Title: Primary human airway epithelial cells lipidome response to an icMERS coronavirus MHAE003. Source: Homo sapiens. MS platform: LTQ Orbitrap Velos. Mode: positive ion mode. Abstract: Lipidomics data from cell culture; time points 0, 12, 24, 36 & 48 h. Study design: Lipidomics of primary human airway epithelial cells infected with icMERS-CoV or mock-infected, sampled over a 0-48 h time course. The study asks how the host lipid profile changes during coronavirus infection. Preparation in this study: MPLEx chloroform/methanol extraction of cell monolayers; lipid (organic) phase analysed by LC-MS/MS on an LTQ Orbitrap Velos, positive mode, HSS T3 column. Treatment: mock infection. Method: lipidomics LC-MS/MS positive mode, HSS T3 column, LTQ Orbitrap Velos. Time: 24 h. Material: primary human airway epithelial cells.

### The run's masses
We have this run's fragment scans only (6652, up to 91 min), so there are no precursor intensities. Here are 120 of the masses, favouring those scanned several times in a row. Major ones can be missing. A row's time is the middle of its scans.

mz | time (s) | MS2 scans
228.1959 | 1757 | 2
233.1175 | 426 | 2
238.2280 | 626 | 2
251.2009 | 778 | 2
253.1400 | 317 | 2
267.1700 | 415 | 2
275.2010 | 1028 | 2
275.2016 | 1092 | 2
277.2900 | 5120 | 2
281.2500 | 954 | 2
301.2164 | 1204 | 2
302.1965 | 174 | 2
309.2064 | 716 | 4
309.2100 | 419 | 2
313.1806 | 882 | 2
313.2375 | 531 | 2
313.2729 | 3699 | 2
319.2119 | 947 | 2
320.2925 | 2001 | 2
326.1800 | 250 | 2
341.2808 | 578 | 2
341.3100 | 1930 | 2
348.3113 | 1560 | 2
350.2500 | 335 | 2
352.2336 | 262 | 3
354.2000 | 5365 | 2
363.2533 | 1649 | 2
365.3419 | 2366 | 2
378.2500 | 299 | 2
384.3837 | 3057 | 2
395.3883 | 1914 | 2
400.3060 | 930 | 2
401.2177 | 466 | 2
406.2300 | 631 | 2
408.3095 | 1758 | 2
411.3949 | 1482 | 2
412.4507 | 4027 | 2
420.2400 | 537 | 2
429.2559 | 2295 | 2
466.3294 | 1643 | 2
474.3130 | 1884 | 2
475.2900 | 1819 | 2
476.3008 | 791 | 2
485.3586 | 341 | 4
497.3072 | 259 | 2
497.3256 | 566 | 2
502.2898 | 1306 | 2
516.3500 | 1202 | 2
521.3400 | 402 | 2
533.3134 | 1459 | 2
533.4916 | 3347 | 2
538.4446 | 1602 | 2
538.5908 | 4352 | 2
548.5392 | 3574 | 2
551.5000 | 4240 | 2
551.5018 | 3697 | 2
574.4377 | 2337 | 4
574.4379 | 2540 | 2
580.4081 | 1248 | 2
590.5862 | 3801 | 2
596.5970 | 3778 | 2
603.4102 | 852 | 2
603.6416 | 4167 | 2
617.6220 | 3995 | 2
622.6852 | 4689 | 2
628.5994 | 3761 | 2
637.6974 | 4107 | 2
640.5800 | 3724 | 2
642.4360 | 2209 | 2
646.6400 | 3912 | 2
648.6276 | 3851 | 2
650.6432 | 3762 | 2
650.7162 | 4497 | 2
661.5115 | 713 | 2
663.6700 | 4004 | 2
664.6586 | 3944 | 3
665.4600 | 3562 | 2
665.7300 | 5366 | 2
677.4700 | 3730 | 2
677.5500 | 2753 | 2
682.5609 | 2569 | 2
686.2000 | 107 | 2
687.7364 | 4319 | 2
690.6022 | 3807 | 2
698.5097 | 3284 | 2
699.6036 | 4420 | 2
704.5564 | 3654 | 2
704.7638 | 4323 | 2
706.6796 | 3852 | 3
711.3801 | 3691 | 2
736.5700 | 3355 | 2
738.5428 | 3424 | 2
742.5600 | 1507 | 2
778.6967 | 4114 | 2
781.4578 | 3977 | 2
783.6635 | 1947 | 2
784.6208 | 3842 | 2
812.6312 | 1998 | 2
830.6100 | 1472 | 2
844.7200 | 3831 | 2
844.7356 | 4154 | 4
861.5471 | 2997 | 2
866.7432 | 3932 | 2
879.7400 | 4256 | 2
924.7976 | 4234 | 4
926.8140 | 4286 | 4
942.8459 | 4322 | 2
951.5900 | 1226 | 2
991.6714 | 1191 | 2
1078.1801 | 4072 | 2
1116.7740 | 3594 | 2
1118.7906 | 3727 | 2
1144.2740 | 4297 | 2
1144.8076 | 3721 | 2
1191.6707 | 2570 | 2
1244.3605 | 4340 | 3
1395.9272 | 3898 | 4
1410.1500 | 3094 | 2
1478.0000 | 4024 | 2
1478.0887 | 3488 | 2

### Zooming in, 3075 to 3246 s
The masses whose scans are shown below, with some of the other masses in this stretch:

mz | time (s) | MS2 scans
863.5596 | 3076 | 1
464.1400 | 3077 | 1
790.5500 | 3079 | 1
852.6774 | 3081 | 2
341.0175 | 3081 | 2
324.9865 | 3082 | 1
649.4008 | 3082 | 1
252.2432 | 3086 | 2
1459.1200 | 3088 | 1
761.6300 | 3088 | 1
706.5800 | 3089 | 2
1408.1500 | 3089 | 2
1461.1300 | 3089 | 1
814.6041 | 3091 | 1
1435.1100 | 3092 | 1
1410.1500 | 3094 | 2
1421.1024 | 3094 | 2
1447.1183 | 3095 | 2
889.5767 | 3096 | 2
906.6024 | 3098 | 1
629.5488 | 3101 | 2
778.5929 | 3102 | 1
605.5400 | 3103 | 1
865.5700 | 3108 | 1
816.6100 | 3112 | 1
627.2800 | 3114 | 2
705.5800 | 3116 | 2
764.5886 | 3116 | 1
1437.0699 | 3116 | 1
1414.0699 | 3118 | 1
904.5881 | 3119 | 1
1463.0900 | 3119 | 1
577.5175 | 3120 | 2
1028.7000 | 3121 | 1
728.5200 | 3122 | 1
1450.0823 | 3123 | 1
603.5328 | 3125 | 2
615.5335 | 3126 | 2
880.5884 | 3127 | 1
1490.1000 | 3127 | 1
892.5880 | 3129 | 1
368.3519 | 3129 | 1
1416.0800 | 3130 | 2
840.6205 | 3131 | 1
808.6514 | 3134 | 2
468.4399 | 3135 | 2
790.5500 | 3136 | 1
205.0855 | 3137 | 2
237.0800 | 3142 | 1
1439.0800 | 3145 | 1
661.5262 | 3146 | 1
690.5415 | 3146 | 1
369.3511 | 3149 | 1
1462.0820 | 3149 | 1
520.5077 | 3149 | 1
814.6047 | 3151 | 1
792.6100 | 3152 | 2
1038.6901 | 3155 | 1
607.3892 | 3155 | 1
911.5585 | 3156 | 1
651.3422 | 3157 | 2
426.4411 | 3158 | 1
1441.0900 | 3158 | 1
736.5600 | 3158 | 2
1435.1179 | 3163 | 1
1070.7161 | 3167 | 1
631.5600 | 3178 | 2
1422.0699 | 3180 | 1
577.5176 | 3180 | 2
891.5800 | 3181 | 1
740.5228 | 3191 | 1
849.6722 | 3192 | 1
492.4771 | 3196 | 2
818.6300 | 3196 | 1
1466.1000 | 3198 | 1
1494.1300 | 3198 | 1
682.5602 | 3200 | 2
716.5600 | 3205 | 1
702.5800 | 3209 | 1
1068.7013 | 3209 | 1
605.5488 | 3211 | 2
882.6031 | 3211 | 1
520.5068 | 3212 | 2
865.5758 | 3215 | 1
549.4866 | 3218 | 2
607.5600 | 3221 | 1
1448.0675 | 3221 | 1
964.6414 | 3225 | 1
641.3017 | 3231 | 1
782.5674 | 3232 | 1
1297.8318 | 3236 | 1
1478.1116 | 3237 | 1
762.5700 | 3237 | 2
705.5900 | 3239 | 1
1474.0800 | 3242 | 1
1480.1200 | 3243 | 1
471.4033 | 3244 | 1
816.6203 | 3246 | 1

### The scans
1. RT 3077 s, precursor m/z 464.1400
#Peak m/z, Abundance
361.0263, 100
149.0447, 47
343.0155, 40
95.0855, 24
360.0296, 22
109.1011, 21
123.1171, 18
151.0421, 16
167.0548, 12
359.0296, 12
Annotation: Low-mass fragments fit 123.1171 C9H15+, 109.1011 C8H13+, 95.0855 C7H11+.

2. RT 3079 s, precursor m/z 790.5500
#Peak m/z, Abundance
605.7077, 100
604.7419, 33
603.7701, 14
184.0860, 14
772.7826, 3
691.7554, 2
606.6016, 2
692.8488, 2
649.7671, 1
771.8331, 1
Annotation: Tentative composition C42H79NO10P+. What was isolated is the M+2 isotope of that ion.

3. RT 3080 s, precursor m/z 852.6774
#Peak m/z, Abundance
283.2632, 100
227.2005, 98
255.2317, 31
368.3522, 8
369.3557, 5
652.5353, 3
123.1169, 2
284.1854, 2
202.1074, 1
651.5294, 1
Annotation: [M+NH4]+ of C46H90O12; probably CCCCCCCCCCCCCCCC(=O)OCCOCCOCCOCCOCCOCCOCCOCCOCCOC(=O)CCCCCCCCCCC or a near isomer.
Annotated peaks:
- 368.3522 C23H46NO2+
- 283.2632 C18H35O2+
- 255.2317 C16H31O2+
- 227.2005 C14H27O2+

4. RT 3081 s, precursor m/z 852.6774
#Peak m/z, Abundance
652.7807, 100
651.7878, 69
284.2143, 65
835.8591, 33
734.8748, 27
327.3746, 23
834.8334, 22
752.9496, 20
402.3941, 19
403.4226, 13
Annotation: Ion formula C46H94NO12+; adduct and structure open. This scan alone may not settle the call. Some main peaks are unassigned, so the spectrum may be mixed.

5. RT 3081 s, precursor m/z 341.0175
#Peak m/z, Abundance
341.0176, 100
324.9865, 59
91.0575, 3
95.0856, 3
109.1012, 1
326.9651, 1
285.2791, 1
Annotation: Ranked ion formulas (unconfirmed): C14H14ClN2O2S2+ 0.27.

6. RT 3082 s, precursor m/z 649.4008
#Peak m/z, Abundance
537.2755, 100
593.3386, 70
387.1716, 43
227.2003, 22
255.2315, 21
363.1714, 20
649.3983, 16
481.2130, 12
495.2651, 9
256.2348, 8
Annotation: Ranked ion formulas (unconfirmed): C40H58O5P+ 0.09. Losses from the precursor: C4H8 to 593.3386.

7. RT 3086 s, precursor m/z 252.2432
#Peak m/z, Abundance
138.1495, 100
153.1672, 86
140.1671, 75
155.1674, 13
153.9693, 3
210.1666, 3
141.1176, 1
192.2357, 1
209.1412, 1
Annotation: Ion formula C15H30N3+; adduct and structure open. This scan alone may not settle the call. Some main peaks are unassigned, so the spectrum may be mixed.

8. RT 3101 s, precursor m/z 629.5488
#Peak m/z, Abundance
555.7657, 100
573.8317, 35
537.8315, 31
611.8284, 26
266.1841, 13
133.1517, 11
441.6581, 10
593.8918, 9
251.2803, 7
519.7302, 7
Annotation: Ion formula C41H73O4+; adduct and structure open. This scan alone may not settle the call.

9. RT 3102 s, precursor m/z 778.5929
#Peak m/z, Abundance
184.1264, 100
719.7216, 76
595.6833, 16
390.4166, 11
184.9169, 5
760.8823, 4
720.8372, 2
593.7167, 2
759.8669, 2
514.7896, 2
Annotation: Tentative composition C42H85NO9P+. This scan alone may not settle the call. Some main peaks are unassigned, so the spectrum may be mixed.

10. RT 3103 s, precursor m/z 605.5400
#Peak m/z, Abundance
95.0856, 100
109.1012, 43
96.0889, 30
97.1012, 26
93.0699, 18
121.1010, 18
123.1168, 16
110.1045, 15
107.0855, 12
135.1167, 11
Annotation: Low-mass fragments fit 135.1167 C10H15+, 123.1168 C9H15+, 121.1010 C9H13+, 109.1012 C8H13+, 107.0855 C8H11+, 97.1012 C7H13+, 95.0856 C7H11+, 93.0699 C7H9+.

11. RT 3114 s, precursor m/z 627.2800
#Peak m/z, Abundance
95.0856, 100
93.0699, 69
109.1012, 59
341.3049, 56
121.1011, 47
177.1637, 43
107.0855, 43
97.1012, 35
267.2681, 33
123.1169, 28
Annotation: Ranked ion formulas (unconfirmed): C34H43O11+ 0.22. Low-mass fragments fit 123.1169 C9H15+, 121.1011 C9H13+, 109.1012 C8H13+, 107.0855 C8H11+, 97.1012 C7H13+, 95.0856 C7H11+, 93.0699 C7H9+.

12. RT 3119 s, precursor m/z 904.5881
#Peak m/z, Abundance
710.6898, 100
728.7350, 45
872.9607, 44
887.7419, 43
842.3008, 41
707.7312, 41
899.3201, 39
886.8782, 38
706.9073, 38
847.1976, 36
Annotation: Tentative composition C47H87NO13P+. Some main peaks are unassigned, so the spectrum may be mixed.

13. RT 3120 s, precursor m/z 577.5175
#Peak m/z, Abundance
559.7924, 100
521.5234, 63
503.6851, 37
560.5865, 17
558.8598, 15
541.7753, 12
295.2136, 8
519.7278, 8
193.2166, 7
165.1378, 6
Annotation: Ion formula C37H69O4+; adduct and structure open. This scan alone may not settle the call.

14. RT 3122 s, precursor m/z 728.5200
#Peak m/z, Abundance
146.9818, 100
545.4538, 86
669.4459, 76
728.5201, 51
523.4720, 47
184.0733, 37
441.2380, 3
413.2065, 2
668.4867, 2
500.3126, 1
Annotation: C38H76NNaO8P+; most likely C38H76NO8P as [M+Na]+. No structure assigned. Class: Glycerophospholipids.
Annotated peaks:
- 728.5201 C38H76NNaO8P+ (precursor)
- 669.4459 C35H67NaO8P+ (C3H9N lost)
- 146.9818 C2H5NaO4P+

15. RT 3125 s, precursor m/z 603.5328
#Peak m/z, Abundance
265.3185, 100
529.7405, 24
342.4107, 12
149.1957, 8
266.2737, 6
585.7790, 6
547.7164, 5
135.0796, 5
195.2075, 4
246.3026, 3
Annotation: Ion formula C39H71O4+; adduct and structure open. This scan alone may not settle the call.

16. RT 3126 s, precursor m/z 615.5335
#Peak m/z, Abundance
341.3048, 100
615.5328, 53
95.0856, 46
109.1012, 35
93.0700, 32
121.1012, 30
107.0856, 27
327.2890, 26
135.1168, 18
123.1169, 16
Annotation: Tentative composition C40H71O4+. Class: Glycerolipids.
Annotated peaks:
- 615.5328 C40H71O4+ (precursor)
- 341.3048 C21H41O3+
- 327.2890 C20H39O3+
- 135.1168 C10H15+
- 123.1169 C9H15+
- 121.1012 C9H13+
- 109.1012 C8H13+
- 107.0856 C8H11+
- 95.0856 C7H11+
- 93.0700 C7H9+

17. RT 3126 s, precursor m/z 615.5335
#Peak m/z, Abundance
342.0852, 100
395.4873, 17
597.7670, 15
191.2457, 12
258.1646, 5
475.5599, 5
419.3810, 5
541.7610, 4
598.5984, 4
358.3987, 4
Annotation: Tentative composition C40H71O4+. This scan alone may not settle the call. Some main peaks are unassigned, so the spectrum may be mixed.

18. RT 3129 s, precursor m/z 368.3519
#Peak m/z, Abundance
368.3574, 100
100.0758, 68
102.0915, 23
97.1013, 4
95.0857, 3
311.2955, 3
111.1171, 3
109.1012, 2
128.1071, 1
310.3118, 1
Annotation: Ranked ion formulas (unconfirmed): C23H46NO2+ 0.90. If right, neutral C23H45NO2, [M+H]+. If C23H46NO2+: peaks explained: 311.2955 C20H39O2+, 102.0915 C5H12NO+, 100.0758 C5H10NO+, 97.1013 C7H13+, 95.0857 C7H11+.

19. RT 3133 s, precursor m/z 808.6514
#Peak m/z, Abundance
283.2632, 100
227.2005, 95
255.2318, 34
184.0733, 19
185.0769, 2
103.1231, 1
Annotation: [M+NH4]+ of C44H86O11; probably CCCCCCCCCCCCCCCC(=O)OCCOCCOCCOCCOCCOCCOCCOCCOC(=O)CCCCCCCCCCC or a near isomer. Class: Glycerolipids.
Annotated peaks:
- 283.2632 C18H35O2+
- 255.2318 C16H31O2+
- 227.2005 C14H27O2+

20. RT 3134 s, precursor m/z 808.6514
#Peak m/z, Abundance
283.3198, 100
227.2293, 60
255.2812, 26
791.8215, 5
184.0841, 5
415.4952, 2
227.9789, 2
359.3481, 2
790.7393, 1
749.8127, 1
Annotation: Ion formula C44H90NO11+; adduct and structure open. This scan alone may not settle the call. Some main peaks are unassigned, so the spectrum may be mixed.

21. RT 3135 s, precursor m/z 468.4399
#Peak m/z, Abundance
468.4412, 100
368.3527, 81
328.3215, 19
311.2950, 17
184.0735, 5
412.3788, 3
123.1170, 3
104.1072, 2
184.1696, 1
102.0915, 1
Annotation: [M+H]+ of C29H57NO3; probably CCCCCCCCCCCCCCCCCC(=O)OCCN1C(C)(C)CC(O)CC1(C)C or a near isomer. Class: Fatty Acyls.
Annotated peaks:
- 468.4412 C29H58NO3+ (precursor)
- 412.3788 C25H50NO3+ (C4H8 lost)
- 368.3527 C23H46NO2+ (C6H12O lost)
- 328.3215 C20H42NO2+ (C9H16O lost)
- 311.2950 C20H39O2+ (C9H19NO lost)

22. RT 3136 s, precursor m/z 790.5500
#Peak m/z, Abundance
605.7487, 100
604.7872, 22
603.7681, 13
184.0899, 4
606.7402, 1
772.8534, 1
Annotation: Tentative composition C42H79NO10P+. What was isolated is the M+2 isotope of that ion.

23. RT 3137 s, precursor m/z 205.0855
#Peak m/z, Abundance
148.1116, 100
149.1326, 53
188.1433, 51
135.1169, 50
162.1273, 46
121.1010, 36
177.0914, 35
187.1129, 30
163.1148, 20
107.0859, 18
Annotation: Tentative composition C12H13O3+. This spectrum alone may not be enough to confirm it.

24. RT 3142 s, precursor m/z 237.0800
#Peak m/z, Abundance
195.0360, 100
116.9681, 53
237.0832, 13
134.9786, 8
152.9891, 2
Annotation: Reads as inorganic or metal-containing ion.

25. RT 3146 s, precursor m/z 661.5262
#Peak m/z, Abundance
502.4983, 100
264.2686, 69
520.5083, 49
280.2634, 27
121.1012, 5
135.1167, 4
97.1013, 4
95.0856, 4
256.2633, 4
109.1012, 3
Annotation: Probably PE-Cer 34:1;O2, C36H73N2O6P, as [M+H]+.
Annotated peaks:
- 520.5083 C34H66NO2+ (C2H8NO4P lost)
- 502.4983 C34H64NO+
- 280.2634 C18H34NO+
- 264.2686 C18H34N+
- 135.1167 C10H15+
- 121.1012 C9H13+

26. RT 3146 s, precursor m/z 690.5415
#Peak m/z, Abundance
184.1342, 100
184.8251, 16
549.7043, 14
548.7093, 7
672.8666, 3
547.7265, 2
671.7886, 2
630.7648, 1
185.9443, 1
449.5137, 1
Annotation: Ranked ion formulas (unconfirmed): C38H77NO7P+ 0.19.

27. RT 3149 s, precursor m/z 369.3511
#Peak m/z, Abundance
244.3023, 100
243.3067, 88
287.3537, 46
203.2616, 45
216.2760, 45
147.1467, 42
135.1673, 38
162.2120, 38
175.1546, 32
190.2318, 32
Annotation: Ion formula C27H45+; adduct and structure open. This scan alone may not settle the call. Some main peaks are unassigned, so the spectrum may be mixed.

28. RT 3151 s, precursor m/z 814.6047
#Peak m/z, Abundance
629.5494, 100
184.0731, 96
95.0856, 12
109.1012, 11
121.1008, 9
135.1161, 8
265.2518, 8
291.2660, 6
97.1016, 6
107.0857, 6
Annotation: Low-mass fragments fit 121.1008 C9H13+, 109.1012 C8H13+, 107.0857 C8H11+, 97.1016 C7H13+, 95.0856 C7H11+.

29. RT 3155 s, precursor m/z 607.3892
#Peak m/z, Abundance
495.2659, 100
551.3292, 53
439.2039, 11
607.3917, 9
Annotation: C38H56O4P+; most likely C38H55O4P as [M+H]+. No structure assigned.
Annotated peaks:
- 607.3917 C38H56O4P+ (precursor)
- 551.3292 C34H48O4P+ (C4H8 lost)
- 495.2659 C30H40O4P+ (C8H16 lost)
- 439.2039 C26H32O4P+ (C12H24 lost)
Candidates for C38H55O4P [M+H]+, with the chance of each:
- 17% CC(C)(C)c1ccc(OP(=O)(Oc2ccc(C(C)(C)C)cc2C(C)(C)C)Oc2ccc(C(C)(C)C)cc2C(C)(C)C)cc1 (in silico)
- 3% (2-tert-butylphenyl) bis(2,4-ditert-butylphenyl) phosphate, CC(C)(C)c1ccc(OP(=O)(Oc2ccccc2C(C)(C)C)Oc2ccc(C(C)(C)C)cc2C(C)(C)C)c(C(C)(C)C)c1
- 80% none of these

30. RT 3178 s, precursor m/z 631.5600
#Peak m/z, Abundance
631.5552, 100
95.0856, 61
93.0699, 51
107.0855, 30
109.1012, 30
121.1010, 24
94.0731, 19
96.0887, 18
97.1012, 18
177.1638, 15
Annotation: Low-mass fragments fit 121.1010 C9H13+, 109.1012 C8H13+, 107.0855 C8H11+, 97.1012 C7H13+, 95.0856 C7H11+, 93.0699 C7H9+.

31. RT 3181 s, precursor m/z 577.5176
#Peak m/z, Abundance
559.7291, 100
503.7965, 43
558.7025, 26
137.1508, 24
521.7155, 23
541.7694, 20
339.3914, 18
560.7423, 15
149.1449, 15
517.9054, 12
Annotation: Ion formula C37H69O4+; adduct and structure open. This scan alone may not settle the call.

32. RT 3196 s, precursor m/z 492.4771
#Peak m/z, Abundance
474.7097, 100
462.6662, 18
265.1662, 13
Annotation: Ion formula C32H62NO2+; adduct and structure open. This scan alone may not settle the call. Some main peaks are unassigned, so the spectrum may be mixed.

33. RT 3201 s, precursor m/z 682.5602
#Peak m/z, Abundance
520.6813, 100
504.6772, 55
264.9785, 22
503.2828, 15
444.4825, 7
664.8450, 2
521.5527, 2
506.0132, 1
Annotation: Ion formula C40H76NO7+; adduct and structure open. This scan alone may not settle the call. Some main peaks are unassigned, so the spectrum may be mixed.

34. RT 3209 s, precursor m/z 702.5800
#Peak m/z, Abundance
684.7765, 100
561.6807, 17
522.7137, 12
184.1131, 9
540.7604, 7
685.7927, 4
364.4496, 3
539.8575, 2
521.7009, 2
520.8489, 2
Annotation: Tentative composition C40H78NO8+. What was isolated is the M+2 isotope of that ion.

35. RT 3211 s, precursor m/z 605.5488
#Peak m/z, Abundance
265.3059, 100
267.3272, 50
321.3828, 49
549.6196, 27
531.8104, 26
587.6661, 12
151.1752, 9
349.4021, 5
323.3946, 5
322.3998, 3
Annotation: Tentative composition C39H73O4+. This scan alone may not settle the call.

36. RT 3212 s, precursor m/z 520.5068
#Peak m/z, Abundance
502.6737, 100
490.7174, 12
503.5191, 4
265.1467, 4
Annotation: Ion formula C34H66NO2+; adduct and structure open. This scan alone may not settle the call. Some main peaks are unassigned, so the spectrum may be mixed.

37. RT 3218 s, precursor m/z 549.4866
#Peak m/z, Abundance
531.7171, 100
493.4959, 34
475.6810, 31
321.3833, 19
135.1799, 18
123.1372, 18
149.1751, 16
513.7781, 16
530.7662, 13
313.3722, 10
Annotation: Ion formula C35H65O4+; adduct and structure open. This scan alone may not settle the call.

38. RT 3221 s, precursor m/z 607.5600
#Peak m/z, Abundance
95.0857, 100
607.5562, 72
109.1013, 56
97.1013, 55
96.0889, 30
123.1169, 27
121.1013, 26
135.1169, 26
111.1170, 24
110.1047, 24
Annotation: Low-mass fragments fit 135.1169 C10H15+, 123.1169 C9H15+, 121.1013 C9H13+, 111.1170 C8H15+, 109.1013 C8H13+, 97.1013 C7H13+, 95.0857 C7H11+.

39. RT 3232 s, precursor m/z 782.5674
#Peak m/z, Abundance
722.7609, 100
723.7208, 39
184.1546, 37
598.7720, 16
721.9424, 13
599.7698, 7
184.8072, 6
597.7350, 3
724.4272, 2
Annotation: Tentative composition C44H81NO8P+. Some main peaks are unassigned, so the spectrum may be mixed.

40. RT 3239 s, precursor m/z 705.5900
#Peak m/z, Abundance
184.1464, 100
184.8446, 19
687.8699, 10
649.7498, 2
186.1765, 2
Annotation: Tentative composition C39H82N2O6P+.

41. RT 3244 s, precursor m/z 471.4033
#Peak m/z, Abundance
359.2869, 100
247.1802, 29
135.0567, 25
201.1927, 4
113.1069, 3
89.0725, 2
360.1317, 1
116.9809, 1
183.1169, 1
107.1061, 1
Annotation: Ion formula C28H55O5+; adduct and structure open. This scan alone may not settle the call. Some main peaks are unassigned, so the spectrum may be mixed.

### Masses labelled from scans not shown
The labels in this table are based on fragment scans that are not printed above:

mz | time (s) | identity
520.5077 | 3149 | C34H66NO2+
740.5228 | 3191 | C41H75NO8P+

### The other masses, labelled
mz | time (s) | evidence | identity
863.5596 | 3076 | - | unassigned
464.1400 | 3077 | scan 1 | unassigned
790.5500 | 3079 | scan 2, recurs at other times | perhaps an isotope peak of C42H79NO10P+ (perhaps background, or a peak's tail)
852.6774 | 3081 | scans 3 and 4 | likely CCCCCCCCCCCCCCCC(=O)OCCOCCOCCOCCOCCOCCOCCOCCOCCOC(=O)CCCCCCCCCCC or an isomer, C46H90O12 [M+NH4]+, usually a lab contaminant
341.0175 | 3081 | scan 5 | unassigned
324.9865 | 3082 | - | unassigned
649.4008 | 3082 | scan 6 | unassigned
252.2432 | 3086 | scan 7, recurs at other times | probably C15H30N3+ (the spectrum may be mixed) (perhaps background, or a peak's tail)
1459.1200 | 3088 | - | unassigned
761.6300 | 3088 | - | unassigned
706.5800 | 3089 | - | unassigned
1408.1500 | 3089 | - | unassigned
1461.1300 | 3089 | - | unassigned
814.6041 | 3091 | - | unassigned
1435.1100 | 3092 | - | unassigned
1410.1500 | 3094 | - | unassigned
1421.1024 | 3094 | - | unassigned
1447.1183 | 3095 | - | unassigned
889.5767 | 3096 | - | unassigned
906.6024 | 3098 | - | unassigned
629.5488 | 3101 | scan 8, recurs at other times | probably C41H73O4+ (perhaps background, or a peak's tail)
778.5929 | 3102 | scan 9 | tentatively C42H85NO9P+ (the spectrum may be mixed)
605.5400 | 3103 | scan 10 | unassigned
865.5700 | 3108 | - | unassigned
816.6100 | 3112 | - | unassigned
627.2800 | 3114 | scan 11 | unassigned
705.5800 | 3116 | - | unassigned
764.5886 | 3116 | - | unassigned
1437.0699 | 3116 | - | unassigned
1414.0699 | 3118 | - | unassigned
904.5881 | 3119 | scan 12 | tentatively C47H87NO13P+ (the spectrum may be mixed)
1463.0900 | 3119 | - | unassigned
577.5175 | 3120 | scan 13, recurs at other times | probably C37H69O4+ (perhaps background, or a peak's tail)
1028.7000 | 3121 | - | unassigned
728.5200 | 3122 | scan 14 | probably C38H76NO8P [M+Na]+
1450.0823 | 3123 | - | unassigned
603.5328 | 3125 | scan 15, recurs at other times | probably C39H71O4+ (perhaps background, or a peak's tail)
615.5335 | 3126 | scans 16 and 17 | tentatively C40H71O4+
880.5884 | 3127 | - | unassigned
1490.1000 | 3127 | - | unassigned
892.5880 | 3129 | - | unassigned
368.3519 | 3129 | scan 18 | unassigned
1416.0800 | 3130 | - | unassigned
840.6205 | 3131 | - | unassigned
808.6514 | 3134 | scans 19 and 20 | likely CCCCCCCCCCCCCCCC(=O)OCCOCCOCCOCCOCCOCCOCCOCCOC(=O)CCCCCCCCCCC or an isomer, C44H86O11 [M+NH4]+, usually a lab contaminant
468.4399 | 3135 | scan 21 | likely CCCCCCCCCCCCCCCCCC(=O)OCCN1C(C)(C)CC(O)CC1(C)C or an isomer, C29H57NO3 [M+H]+, usually a lab contaminant
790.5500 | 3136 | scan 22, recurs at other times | perhaps an isotope peak of C42H79NO10P+ (perhaps background, or a peak's tail)
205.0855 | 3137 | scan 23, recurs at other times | tentatively C12H13O3+ (perhaps background, or a peak's tail)
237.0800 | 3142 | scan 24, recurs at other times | probably an inorganic or metal-containing ion (perhaps background, or a peak's tail)
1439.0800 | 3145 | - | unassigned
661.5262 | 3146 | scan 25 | likely PE-Cer 34:1;O2, C36H73N2O6P [M+H]+
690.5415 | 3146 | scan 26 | unassigned
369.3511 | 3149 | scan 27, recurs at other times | probably C27H45+ (the spectrum may be mixed) (perhaps background, or a peak's tail)
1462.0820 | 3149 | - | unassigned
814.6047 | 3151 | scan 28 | unassigned
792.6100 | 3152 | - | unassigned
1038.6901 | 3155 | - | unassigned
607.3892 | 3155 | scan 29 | probably C38H55O4P [M+H]+
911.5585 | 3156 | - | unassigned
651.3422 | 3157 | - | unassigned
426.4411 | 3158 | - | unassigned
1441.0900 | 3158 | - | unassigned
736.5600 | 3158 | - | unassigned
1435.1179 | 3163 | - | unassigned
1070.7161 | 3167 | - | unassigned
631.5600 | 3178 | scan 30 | unassigned
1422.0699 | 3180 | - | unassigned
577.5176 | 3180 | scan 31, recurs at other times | probably C37H69O4+ (perhaps background, or a peak's tail)
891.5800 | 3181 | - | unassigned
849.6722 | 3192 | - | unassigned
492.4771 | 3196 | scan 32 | probably C32H62NO2+ (the spectrum may be mixed)
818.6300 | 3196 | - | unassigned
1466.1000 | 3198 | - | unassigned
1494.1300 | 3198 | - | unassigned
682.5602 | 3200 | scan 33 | probably C40H76NO7+ (the spectrum may be mixed)
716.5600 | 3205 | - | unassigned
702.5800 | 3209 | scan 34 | perhaps an isotope peak of C40H78NO8+
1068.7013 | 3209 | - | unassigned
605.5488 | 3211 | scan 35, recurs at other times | tentatively C39H73O4+ (perhaps background, or a peak's tail)
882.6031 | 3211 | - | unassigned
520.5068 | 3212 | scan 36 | probably C34H66NO2+ (the spectrum may be mixed)
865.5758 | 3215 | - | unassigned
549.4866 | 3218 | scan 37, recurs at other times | probably C35H65O4+ (perhaps background, or a peak's tail)
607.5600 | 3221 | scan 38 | unassigned
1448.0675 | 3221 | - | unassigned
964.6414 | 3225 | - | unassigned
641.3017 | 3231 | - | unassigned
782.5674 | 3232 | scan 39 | tentatively C44H81NO8P+ (the spectrum may be mixed)
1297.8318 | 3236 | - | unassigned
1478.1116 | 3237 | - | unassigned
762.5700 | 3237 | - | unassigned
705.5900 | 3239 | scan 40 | tentatively C39H82N2O6P+
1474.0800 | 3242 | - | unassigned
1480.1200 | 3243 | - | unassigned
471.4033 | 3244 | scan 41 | probably C28H55O5+ (the spectrum may be mixed)
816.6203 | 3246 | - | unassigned